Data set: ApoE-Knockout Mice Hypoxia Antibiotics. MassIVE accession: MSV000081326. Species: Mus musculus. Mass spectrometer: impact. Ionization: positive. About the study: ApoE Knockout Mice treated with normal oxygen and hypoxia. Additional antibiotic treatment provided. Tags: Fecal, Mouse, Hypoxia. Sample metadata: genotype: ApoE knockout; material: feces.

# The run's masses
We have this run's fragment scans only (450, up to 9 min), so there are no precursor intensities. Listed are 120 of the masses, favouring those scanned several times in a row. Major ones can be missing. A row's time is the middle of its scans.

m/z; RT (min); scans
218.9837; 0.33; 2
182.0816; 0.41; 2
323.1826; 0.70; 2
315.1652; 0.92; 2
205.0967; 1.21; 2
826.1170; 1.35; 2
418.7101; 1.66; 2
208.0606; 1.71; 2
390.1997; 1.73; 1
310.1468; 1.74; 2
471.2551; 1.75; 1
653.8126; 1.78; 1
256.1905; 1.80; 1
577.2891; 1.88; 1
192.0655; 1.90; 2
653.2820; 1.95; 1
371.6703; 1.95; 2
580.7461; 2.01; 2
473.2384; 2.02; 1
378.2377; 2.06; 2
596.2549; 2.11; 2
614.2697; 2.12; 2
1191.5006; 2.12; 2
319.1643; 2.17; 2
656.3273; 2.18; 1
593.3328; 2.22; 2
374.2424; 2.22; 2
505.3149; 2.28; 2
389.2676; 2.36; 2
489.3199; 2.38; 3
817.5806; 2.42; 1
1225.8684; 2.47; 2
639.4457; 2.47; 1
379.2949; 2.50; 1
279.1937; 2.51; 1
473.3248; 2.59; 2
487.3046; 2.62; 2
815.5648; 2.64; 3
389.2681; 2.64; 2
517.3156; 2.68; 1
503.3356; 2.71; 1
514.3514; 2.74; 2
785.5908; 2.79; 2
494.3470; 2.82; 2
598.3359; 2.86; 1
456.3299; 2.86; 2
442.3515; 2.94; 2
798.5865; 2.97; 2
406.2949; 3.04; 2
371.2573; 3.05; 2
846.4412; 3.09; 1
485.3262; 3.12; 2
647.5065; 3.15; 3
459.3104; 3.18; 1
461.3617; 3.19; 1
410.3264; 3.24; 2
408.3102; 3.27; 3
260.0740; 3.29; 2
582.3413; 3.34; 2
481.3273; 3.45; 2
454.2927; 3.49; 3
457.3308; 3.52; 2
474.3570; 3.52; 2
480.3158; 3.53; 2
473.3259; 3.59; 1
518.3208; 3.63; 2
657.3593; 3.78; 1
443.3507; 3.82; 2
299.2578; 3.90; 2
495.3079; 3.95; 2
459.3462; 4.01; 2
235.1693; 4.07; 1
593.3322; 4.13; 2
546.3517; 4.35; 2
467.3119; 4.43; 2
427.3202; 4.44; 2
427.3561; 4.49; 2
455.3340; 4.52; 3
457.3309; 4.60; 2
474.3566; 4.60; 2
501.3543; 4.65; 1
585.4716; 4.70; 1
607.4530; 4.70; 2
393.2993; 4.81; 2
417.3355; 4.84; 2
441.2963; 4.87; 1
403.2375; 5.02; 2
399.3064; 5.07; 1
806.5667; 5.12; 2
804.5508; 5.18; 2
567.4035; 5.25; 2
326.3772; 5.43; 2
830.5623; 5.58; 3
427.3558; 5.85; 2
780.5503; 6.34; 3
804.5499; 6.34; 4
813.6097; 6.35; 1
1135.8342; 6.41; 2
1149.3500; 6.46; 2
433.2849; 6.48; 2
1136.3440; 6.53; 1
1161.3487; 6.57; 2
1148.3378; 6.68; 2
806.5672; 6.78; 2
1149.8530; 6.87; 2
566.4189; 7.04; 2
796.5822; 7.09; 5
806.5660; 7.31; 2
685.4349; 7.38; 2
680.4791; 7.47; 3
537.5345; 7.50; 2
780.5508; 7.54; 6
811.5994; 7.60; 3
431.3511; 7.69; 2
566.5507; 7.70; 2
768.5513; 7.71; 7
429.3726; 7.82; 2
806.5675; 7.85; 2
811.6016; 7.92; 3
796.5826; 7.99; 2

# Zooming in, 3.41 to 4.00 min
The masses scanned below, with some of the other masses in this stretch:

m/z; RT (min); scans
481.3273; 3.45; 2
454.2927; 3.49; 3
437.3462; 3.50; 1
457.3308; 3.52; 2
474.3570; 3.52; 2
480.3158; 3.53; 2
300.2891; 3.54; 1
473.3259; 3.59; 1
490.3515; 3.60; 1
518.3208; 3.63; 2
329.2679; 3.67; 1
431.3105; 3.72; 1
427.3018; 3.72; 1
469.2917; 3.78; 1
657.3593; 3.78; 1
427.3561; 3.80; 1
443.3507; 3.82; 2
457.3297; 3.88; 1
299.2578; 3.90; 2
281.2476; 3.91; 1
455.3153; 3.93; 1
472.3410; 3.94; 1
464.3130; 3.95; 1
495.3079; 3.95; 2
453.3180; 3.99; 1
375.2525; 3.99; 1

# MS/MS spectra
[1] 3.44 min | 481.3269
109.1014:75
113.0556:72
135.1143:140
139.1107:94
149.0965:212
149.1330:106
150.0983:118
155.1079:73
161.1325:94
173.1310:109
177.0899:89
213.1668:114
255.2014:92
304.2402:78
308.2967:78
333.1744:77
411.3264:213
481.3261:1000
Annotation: Tentative composition C29H46NaO4+. This ion alone may not settle the call.

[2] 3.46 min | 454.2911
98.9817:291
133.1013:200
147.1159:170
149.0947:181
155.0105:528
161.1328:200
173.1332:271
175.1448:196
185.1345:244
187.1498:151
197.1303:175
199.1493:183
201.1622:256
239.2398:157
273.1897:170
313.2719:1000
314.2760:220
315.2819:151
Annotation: [M+H]+ of LPE 16:0, C21H44NO7P (rule-based lipid annotation).
Peak assignments: 133.1013 = C10H13+; 147.1159 = C11H15+; 155.0105 = C3H8O5P+; 161.1328 = C12H17+; 173.1332 = C13H17+; 197.1303 = C8H22O3P+; 201.1622 = C15H21+; 313.2719 = C19H37O3+

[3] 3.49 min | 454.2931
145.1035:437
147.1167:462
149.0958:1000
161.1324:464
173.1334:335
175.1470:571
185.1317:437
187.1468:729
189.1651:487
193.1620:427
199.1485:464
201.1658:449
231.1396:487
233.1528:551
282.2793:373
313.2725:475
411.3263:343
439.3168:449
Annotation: Fragments are those of a lysophosphatidylethanolamine. Mass fits LPE 16:0, C21H44NO7P, as [M+H]+.
Peak assignments: 147.1167 = C11H15+; 149.0958 = C10H13O+; 161.1324 = C12H17+; 175.1470 = C13H19+; 185.1317 = C14H17+; 187.1468 = C14H19+; 199.1485 = C15H19+; 233.1528 = C15H21O2+; 282.2793 = C18H36NO+; 313.2725 = C19H37O3+

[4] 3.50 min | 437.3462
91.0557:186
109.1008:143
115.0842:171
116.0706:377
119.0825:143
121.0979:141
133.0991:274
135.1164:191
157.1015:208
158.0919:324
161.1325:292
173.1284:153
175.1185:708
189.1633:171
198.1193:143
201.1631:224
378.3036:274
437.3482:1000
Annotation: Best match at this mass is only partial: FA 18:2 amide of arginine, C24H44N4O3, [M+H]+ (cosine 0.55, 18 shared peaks). By mass alone: 161.1325 C12H17+, 158.0919 C6H12N3O2+, 157.1015 C12H13+, 135.1164 C10H15+, 116.0706 C5H10NO2+, 109.1008 C8H13+.

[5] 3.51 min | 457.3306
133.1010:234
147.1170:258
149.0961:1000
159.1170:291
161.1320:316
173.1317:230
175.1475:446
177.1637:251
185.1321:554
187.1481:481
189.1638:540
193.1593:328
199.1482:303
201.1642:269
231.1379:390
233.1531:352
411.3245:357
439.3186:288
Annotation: The ion is C29H45O4+.
Peak assignments: 133.1010 = C10H13+; 147.1170 = C11H15+; 149.0961 = C10H13O+; 159.1170 = C12H15+; 161.1320 = C12H17+; 173.1317 = C13H17+; 175.1475 = C13H19+; 177.1637 = C13H21+; 185.1321 = C14H17+; 187.1481 = C14H19+; 189.1638 = C14H21+; 193.1593 = C13H21O+; 199.1482 = C15H19+; 201.1642 = C15H21+; 231.1379 = C15H19O2+; 233.1531 = C15H21O2+; 411.3245 = C28H43O2+ loss of CH2O2; 439.3186 = C29H43O3+ loss of H2O

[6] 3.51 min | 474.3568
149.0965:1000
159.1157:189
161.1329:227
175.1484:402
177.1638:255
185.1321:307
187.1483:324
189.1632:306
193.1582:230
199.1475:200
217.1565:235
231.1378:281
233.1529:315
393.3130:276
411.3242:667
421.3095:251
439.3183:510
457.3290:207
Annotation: The ion is C29H48NO4+.
Peak assignments: 149.0965 = C10H13O+; 159.1157 = C12H15+; 161.1329 = C12H17+; 175.1484 = C13H19+; 177.1638 = C13H21+; 185.1321 = C14H17+; 187.1483 = C14H19+; 189.1632 = C14H21+; 193.1582 = C13H21O+; 199.1475 = C15H19+; 231.1378 = C15H19O2+; 233.1529 = C15H21O2+; 393.3130 = C28H41O+; 411.3242 = C28H43O2+ loss of CH5NO2; 421.3095 = C29H41O2+ loss of 2 H2O + NH3; 439.3183 = C29H43O3+ loss of H2O + NH3; 457.3290 = C29H45O4+ loss of NH3

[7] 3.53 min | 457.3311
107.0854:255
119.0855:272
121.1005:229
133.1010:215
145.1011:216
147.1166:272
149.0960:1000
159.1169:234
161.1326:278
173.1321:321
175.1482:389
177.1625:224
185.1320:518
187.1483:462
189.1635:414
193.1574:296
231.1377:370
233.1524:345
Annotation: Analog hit: Platanic acid | CC(=O)C1CCC2(C(=O)O)CCC3(C)C(CCC4C5(C)CCC(O)C(C)(C)C5CCC43C)C12 | [M+H]+ | delta -2.0157 | -H2. Ion C29H45O4+, neutral C29H44O4. Treat the relationship as a lead only.
Peak assignments: 107.0854 = C8H11+; 119.0855 = C9H11+; 121.1005 = C9H13+; 133.1010 = C10H13+; 145.1011 = C11H13+; 147.1166 = C11H15+; 159.1169 = C12H15+; 161.1326 = C12H17+; 173.1321 = C13H17+; 175.1482 = C13H19+; 177.1625 = C13H21+; 185.1320 = C14H17+; 187.1483 = C14H19+; 189.1635 = C14H21+; 231.1377 = C15H19O2+; 233.1524 = C15H21O2+

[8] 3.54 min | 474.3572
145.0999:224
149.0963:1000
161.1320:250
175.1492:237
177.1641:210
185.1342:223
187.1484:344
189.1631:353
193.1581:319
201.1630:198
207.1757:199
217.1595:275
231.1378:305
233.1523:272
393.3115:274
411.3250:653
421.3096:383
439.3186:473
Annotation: Appears at about the same time as scan 7, and together they fit one molecule, C29H44O4, as [M+H]+ there and [M+NH4]+ here. So this ion is probably C29H48NO4+.
Candidates for C29H44O4 [M+NH4]+, with the chance of each: 0.06 CC(C)=CCCC1=C2C(CC3(C)C2CC(O)C2C4(C)CCC(O)C(C)C4CCC23C)OC1=O; 0.03 30-Norhederagenin, C=C1CCC2(C(=O)O)CCC3(C)C(=CCC4C5(C)CCC(O)C(C)(CO)C5CCC43C)C2C1; 0.03 CC1CCCC2(C(=O)O)CCC3(C)C(=CCC4C5(C)CC(=O)C(O)C(C)(C)C5CCC43C)C12; 0.88 none of these
Peak assignments: 149.0963 = C10H13O+; 161.1320 = C12H17+; 177.1641 = C13H21+; 187.1484 = C14H19+; 189.1631 = C14H21+; 193.1581 = C13H21O+; 201.1630 = C15H21+; 217.1595 = C15H21O+; 231.1378 = C15H19O2+; 233.1523 = C15H21O2+; 411.3250 = C28H43O2+ loss of CH5NO2; 421.3096 = C29H41O2+ loss of 2 H2O + NH3; 439.3186 = C29H43O3+ loss of H2O + NH3

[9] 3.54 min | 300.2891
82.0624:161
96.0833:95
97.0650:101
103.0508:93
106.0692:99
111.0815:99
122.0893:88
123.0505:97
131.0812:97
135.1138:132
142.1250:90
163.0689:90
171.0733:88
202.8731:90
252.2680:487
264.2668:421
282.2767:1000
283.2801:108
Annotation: The ion is C18H38NO2+.

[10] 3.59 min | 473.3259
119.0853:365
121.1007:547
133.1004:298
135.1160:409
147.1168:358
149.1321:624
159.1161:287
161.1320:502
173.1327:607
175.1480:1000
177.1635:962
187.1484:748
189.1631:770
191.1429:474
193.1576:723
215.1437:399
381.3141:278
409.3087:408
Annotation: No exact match. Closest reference: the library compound, C=C(C)C1CCC2(C(=O)O)CCC3(C)C(CCC4C5(C)CCC(=O)C(C)(C)C5C(O)CC43C)C12 ([M+H]+ 471.3469), shifted by +1.9793 (+O -CH2). Ion C29H45O5+, neutral C29H44O5. The formula is firmer than the structure.
Peak assignments: 119.0853 = C9H11+; 121.1007 = C9H13+; 133.1004 = C10H13+; 135.1160 = C10H15+; 147.1168 = C11H15+; 149.1321 = C11H17+; 159.1161 = C12H15+; 161.1320 = C12H17+; 173.1327 = C13H17+; 175.1480 = C13H19+; 177.1635 = C13H21+; 187.1484 = C14H19+; 189.1631 = C14H21+; 191.1429 = C13H19O+; 193.1576 = C13H21O+; 215.1437 = C15H19O+; 409.3087 = C28H41O2+ loss of CH2O2 + H2O

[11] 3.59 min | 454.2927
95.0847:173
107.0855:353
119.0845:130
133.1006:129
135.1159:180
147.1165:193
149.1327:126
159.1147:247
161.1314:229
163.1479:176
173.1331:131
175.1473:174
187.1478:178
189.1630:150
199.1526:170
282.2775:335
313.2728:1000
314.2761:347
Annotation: Lipid: LPE 16:0 (C21H44NO7P, [M+H]+).
Peak assignments: 95.0847 = C7H11+; 107.0855 = C8H11+; 119.0845 = C9H11+; 133.1006 = C10H13+; 135.1159 = C10H15+; 147.1165 = C11H15+; 149.1327 = C11H17+; 161.1314 = C12H17+; 163.1479 = C12H19+; 173.1331 = C13H17+; 175.1473 = C13H19+; 187.1478 = C14H19+; 189.1630 = C14H21+; 282.2775 = C18H36NO+; 313.2728 = C19H37O3+

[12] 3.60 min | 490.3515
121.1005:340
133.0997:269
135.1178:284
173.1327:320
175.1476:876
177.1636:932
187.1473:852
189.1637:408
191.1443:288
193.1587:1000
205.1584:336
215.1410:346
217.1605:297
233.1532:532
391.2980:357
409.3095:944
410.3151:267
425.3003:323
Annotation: Appears at about the same time as scan 10, and the two masses fit one molecule, C29H44O5, as [M+H]+ there and [M+NH4]+ here. That would make the ion C29H48NO5+.
Peak assignments: 121.1005 = C9H13+; 173.1327 = C13H17+; 175.1476 = C13H19+; 177.1636 = C13H21+; 187.1473 = C14H19+; 189.1637 = C14H21+; 193.1587 = C13H21O+; 205.1584 = C14H21O+; 233.1532 = C15H21O2+; 391.2980 = C28H39O+; 409.3095 = C28H41O2+

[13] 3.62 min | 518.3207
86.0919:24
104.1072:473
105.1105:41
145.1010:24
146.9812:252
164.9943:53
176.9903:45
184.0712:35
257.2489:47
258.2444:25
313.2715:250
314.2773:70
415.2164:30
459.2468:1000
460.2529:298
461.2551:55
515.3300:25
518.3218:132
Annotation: Level 3: C24H50NO7P | [M+Na]+ | LPC 16:0 or isomer. Compound class: lysophosphatidylcholine.
Peak assignments: 104.1072 = C5H14NO+; 146.9812 = C2H5NaO4P+; 313.2715 = C19H37O3+; 459.2468 = C21H41NaO7P+ loss of C3H9N; 518.3218 = C24H50NNaO7P+ (precursor)

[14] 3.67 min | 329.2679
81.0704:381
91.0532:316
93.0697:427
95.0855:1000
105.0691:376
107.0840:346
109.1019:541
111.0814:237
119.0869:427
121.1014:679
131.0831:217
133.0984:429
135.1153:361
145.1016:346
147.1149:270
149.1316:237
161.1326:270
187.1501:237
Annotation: Tentatively the lipid FA 18:1;O2 methyl ester (C19H36O4, [M+H]+). A better scan would help confirm this.
Peak assignments: 81.0704 = C6H9+; 91.0532 = C7H7+; 93.0697 = C7H9+; 95.0855 = C7H11+; 105.0691 = C8H9+; 109.1019 = C8H13+; 121.1014 = C9H13+; 145.1016 = C11H13+; 149.1316 = C11H17+; 161.1326 = C12H17+

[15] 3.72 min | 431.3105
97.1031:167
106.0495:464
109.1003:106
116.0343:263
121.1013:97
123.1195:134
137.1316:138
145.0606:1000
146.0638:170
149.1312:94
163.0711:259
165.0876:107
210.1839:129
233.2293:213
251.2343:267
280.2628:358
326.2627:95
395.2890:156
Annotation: Tentatively N-3-hydroxy-13-methyl-hexadecanoyl glycyl-serine, CC(C)CCCCCCCCCCCC(O)CC(=O)NCC(=O)NC(CO)C(=O)O or a related isomer (C22H42N2O6, [M+H]+). Class: Carboxylic acids and derivatives.
Peak assignments: 106.0495 = C3H8NO3+; 109.1003 = C8H13+; 116.0343 = C4H6NO3+; 121.1013 = C9H13+; 137.1316 = C10H17+; 145.0606 = C5H9N2O3+; 163.0711 = C5H11N2O4+; 165.0876 = C5H13N2O4+; 210.1839 = C13H24NO+; 280.2628 = C18H34NO+; 395.2890 = C22H39N2O4+ loss of 2 H2O

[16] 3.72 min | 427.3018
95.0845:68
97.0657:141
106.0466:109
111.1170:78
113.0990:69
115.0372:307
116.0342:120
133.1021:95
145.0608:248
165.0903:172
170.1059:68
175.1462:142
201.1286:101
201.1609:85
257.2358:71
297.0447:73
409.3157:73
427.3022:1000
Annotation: By mass alone: 116.0342 C4H6NO3+, 111.1170 C8H15+, 97.0657 C6H9O+.

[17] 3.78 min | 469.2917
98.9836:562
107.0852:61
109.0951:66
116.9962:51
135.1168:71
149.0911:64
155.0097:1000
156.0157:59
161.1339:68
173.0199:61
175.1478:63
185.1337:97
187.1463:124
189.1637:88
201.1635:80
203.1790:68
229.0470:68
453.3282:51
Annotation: Tentatively the lipid LPG O-16:1 (C22H45O8P, [M+H]+).
Peak assignments: 98.9836 = H4O4P+; 107.0852 = C8H11+; 135.1168 = C10H15+; 155.0097 = C3H8O5P+; 173.0199 = C3H10O6P+; 175.1478 = C13H19+; 189.1637 = C14H21+; 201.1635 = C15H21+; 203.1790 = C15H23+; 229.0470 = C6H14O7P+

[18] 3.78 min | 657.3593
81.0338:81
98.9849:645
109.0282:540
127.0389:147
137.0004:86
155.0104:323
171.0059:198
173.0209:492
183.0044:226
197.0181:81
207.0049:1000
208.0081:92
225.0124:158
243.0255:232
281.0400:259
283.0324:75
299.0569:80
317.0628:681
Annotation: By mass alone: 81.0338 C5H5O+.

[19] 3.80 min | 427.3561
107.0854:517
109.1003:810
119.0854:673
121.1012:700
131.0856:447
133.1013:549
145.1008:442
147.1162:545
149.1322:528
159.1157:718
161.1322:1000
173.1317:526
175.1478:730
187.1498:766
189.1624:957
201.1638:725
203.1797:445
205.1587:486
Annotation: Tentative composition C29H47O2+.
Peak assignments: 107.0854 = C8H11+; 109.1003 = C8H13+; 119.0854 = C9H11+; 121.1012 = C9H13+; 131.0856 = C10H11+; 133.1013 = C10H13+; 145.1008 = C11H13+; 147.1162 = C11H15+; 149.1322 = C11H17+; 159.1157 = C12H15+; 161.1322 = C12H17+; 173.1317 = C13H17+; 175.1478 = C13H19+; 189.1624 = C14H21+; 201.1638 = C15H21+; 203.1797 = C15H23+; 205.1587 = C14H21O+

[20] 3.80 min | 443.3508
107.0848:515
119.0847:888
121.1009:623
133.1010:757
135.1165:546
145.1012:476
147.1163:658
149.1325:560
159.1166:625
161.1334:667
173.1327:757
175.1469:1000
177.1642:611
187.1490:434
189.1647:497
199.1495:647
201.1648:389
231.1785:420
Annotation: Level 3: related to the [M+H]+ ion of Soyaspongenol C, CC1(C)C=CC2(C)CCC3(C)C(=CCC4C5(C)CCC(O)C(C)(CO)C5CCC43C)C2C1, with +O -CH2 (+1.9793 Da). Formula C29H46O3, [M+H]+. The formula is firmer than the structure.
Peak assignments: 107.0848 = C8H11+; 119.0847 = C9H11+; 121.1009 = C9H13+; 133.1010 = C10H13+; 135.1165 = C10H15+; 145.1012 = C11H13+; 147.1163 = C11H15+; 149.1325 = C11H17+; 159.1166 = C12H15+; 173.1327 = C13H17+; 175.1469 = C13H19+; 177.1642 = C13H21+; 187.1490 = C14H19+; 189.1647 = C14H21+; 201.1648 = C15H21+

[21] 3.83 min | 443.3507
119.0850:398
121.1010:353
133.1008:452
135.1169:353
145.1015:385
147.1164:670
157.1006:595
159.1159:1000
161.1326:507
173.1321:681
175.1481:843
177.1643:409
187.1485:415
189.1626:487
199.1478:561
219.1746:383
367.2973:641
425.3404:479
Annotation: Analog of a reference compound (C=C(C)C1CCC2(C(=O)O)CCC3(C)C(CCC4C5(C)CCC(=O)C(C)(C)C5C(O)CC43C)C12); mass difference -27.9949, -CO. Ion C29H47O3+, neutral C29H46O3. Treat the relationship as a lead only.
Peak assignments: 119.0850 = C9H11+; 121.1010 = C9H13+; 133.1008 = C10H13+; 135.1169 = C10H15+; 145.1015 = C11H13+; 147.1164 = C11H15+; 157.1006 = C12H13+; 159.1159 = C12H15+; 161.1326 = C12H17+; 173.1321 = C13H17+; 175.1481 = C13H19+; 177.1643 = C13H21+; 187.1485 = C14H19+; 189.1626 = C14H21+; 199.1478 = C15H19+; 219.1746 = C15H23O+; 425.3404 = C29H45O2+ loss of H2O

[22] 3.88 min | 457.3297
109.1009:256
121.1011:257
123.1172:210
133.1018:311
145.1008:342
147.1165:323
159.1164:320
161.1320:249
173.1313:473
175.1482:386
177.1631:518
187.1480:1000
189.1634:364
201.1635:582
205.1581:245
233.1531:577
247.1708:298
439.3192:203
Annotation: Likely formula C29H44O4 ([M+H]+, ion C29H45O4+).
Candidates for C29H44O4 [M+H]+, with the chance of each: 0.09 30-Norhederagenin, C=C1CCC2(C(=O)O)CCC3(C)C(=CCC4C5(C)CCC(O)C(C)(CO)C5CCC43C)C2C1; 0.04 CC1CCCC2(C(=O)O)CCC3(C)C(=CCC4C5(C)CC(O)C(=O)C(C)(C)C5CCC43C)C12; 0.87 none of these
Peak assignments: 109.1009 = C8H13+; 121.1011 = C9H13+; 123.1172 = C9H15+; 133.1018 = C10H13+; 145.1008 = C11H13+; 147.1165 = C11H15+; 159.1164 = C12H15+; 161.1320 = C12H17+; 173.1313 = C13H17+; 175.1482 = C13H19+; 177.1631 = C13H21+; 187.1480 = C14H19+; 189.1634 = C14H21+; 201.1635 = C15H21+; 205.1581 = C14H21O+; 233.1531 = C15H21O2+; 439.3192 = C29H43O3+ loss of H2O

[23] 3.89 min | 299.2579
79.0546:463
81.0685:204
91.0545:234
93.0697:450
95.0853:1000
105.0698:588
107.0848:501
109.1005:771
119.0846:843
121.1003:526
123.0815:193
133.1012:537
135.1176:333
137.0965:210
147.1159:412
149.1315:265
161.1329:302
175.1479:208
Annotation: Likely formula C18H34O3 ([M+H]+, ion C18H35O3+).
Peak assignments: 79.0546 = C6H7+; 91.0545 = C7H7+; 93.0697 = C7H9+; 95.0853 = C7H11+; 105.0698 = C8H9+; 107.0848 = C8H11+; 109.1005 = C8H13+; 119.0846 = C9H11+; 121.1003 = C9H13+; 133.1012 = C10H13+; 135.1176 = C10H15+; 137.0965 = C9H13O+; 147.1159 = C11H15+; 149.1315 = C11H17+; 161.1329 = C12H17+

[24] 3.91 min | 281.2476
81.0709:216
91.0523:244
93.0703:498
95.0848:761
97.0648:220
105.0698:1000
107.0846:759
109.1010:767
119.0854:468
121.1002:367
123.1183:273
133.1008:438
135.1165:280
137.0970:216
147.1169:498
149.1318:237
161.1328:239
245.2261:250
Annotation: Elutes with scan 23, and together they fit one molecule, C18H34O3, as [M+H]+ there and [M+H-H2O]+ here. The ion is then C18H33O2+.
Peak assignments: 93.0703 = C7H9+; 95.0848 = C7H11+; 97.0648 = C6H9O+; 105.0698 = C8H9+; 107.0846 = C8H11+; 109.1010 = C8H13+; 119.0854 = C9H11+; 121.1002 = C9H13+; 133.1008 = C10H13+; 135.1165 = C10H15+; 147.1169 = C11H15+; 149.1318 = C11H17+; 245.2261 = C18H29+ loss of 2 H2O

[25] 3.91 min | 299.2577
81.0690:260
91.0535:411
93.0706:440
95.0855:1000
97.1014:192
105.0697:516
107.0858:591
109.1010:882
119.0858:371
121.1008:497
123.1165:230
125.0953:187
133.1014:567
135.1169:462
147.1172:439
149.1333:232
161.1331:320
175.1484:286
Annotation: Tentatively the lipid FA 18:1;O (C18H34O3, [M+H]+).
Peak assignments: 81.0690 = C6H9+; 91.0535 = C7H7+; 93.0706 = C7H9+; 95.0855 = C7H11+; 97.1014 = C7H13+; 105.0697 = C8H9+; 107.0858 = C8H11+; 109.1010 = C8H13+; 119.0858 = C9H11+; 121.1008 = C9H13+; 123.1165 = C9H15+; 125.0953 = C8H13O+; 133.1014 = C10H13+; 135.1169 = C10H15+; 147.1172 = C11H15+; 149.1333 = C11H17+; 161.1331 = C12H17+

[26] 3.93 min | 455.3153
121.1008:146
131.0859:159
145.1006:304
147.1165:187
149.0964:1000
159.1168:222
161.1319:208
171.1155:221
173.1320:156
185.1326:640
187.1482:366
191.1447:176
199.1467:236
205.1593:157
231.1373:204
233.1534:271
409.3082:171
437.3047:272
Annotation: The ion is C29H43O4+.
Peak assignments: 121.1008 = C9H13+; 131.0859 = C10H11+; 145.1006 = C11H13+; 147.1165 = C11H15+; 149.0964 = C10H13O+; 159.1168 = C12H15+; 161.1319 = C12H17+; 173.1320 = C13H17+; 185.1326 = C14H17+; 187.1482 = C14H19+; 199.1467 = C15H19+; 205.1593 = C14H21O+; 231.1373 = C15H19O2+; 233.1534 = C15H21O2+; 409.3082 = C28H41O2+ loss of CH2O2; 437.3047 = C29H41O3+ loss of H2O

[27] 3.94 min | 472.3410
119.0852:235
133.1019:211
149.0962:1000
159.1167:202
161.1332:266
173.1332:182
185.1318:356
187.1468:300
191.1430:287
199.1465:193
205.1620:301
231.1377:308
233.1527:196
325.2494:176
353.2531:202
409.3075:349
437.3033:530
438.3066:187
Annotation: Tentative composition C29H46NO4+.
Peak assignments: 119.0852 = C9H11+; 133.1019 = C10H13+; 149.0962 = C10H13O+; 159.1167 = C12H15+; 161.1332 = C12H17+; 173.1332 = C13H17+; 185.1318 = C14H17+; 187.1468 = C14H19+; 191.1430 = C13H19O+; 231.1377 = C15H19O2+; 233.1527 = C15H21O2+; 409.3075 = C28H41O2+ loss of CH5NO2; 437.3033 = C29H41O3+ loss of H2O + NH3

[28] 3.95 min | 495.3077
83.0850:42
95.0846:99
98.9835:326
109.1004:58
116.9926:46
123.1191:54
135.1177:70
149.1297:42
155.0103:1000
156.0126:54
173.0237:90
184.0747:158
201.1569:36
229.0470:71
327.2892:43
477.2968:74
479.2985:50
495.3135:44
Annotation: Likely formula C24H47O8P ([M+H]+, ion C24H48O8P+). Class: Glycerophospholipids.
Peak assignments: 83.0850 = C6H11+; 95.0846 = C7H11+; 98.9835 = H4O4P+; 109.1004 = C8H13+; 155.0103 = C3H8O5P+; 229.0470 = C6H14O7P+; 327.2892 = C20H39O3+; 477.2968 = C24H46O7P+ loss of H2O

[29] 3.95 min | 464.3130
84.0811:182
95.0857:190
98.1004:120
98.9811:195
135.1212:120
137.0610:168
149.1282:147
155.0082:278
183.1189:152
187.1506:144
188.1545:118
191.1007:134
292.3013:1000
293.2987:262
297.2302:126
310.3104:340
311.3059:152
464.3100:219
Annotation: Tentative composition C23H47NO6P+.

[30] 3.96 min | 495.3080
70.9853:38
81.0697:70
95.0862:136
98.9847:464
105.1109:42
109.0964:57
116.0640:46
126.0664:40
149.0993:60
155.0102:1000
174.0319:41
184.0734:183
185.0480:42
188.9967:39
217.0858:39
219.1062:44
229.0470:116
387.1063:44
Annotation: The ion is C24H48O8P+. Class: Glycerophospholipids.
Peak assignments: 81.0697 = C6H9+; 95.0862 = C7H11+; 98.9847 = H4O4P+; 155.0102 = C3H8O5P+; 229.0470 = C6H14O7P+

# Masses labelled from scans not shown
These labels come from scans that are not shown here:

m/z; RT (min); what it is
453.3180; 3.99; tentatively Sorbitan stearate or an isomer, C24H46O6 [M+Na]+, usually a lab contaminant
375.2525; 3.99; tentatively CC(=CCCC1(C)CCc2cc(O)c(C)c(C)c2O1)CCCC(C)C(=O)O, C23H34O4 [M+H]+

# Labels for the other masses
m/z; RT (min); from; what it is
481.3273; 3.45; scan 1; tentatively C29H46NaO4+
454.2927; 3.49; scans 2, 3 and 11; LPE 16:0, C21H44NO7P [M+H]+
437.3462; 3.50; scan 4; not assigned
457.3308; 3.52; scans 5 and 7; probably C29H44O4 [M+H]+
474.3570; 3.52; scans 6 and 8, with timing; probably [M+NH4]+ of the molecule that gives 457.3308 (C29H44O4)
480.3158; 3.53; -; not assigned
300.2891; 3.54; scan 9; probably C18H38NO2+
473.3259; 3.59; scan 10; probably C29H44O5 [M+H]+
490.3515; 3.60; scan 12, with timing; probably [M+NH4]+ of the molecule that gives 473.3259 (C29H44O5)
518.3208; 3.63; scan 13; tentatively LPC 16:0 or an isomer, C24H50NO7P [M+Na]+
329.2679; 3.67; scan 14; tentatively FA 18:1;O2 methyl ester, C19H36O4 [M+H]+
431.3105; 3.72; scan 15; tentatively N-3-hydroxy-13-methyl-hexadecanoyl glycyl-serine or an isomer, C22H42N2O6 [M+H]+
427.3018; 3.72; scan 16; not assigned
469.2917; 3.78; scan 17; tentatively LPG O-16:1, C22H45O8P [M+H]+
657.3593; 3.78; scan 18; not assigned
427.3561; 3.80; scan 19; tentatively C29H47O2+
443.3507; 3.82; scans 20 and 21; probably C29H46O3 [M+H]+
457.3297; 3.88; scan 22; probably C29H44O4 [M+H]+
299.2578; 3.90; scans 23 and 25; tentatively FA 18:1;O, C18H34O3 [M+H]+
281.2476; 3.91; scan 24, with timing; probably [M+H-H2O]+ of the molecule that gives 299.2578 (tentatively FA 18:1;O)
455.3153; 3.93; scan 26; C29H43O4+
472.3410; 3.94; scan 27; tentatively C29H46NO4+
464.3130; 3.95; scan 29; tentatively C23H47NO6P+
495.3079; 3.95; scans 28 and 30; probably C24H47O8P [M+H]+

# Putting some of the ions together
- At 3.52 min, 2 masses probably come from one molecule, C29H44O4: 457.3308 [M+H]+ and 474.3570 [M+NH4]+.
- At 3.59 min, 2 masses probably come from one molecule, C29H44O5: 473.3259 [M+H]+ and 490.3515 [M+NH4]+.
- At 3.90 min, 2 masses probably come from one molecule, tentatively FA 18:1;O (C18H34O3): 299.2578 [M+H]+ and 281.2476 [M+H-H2O]+.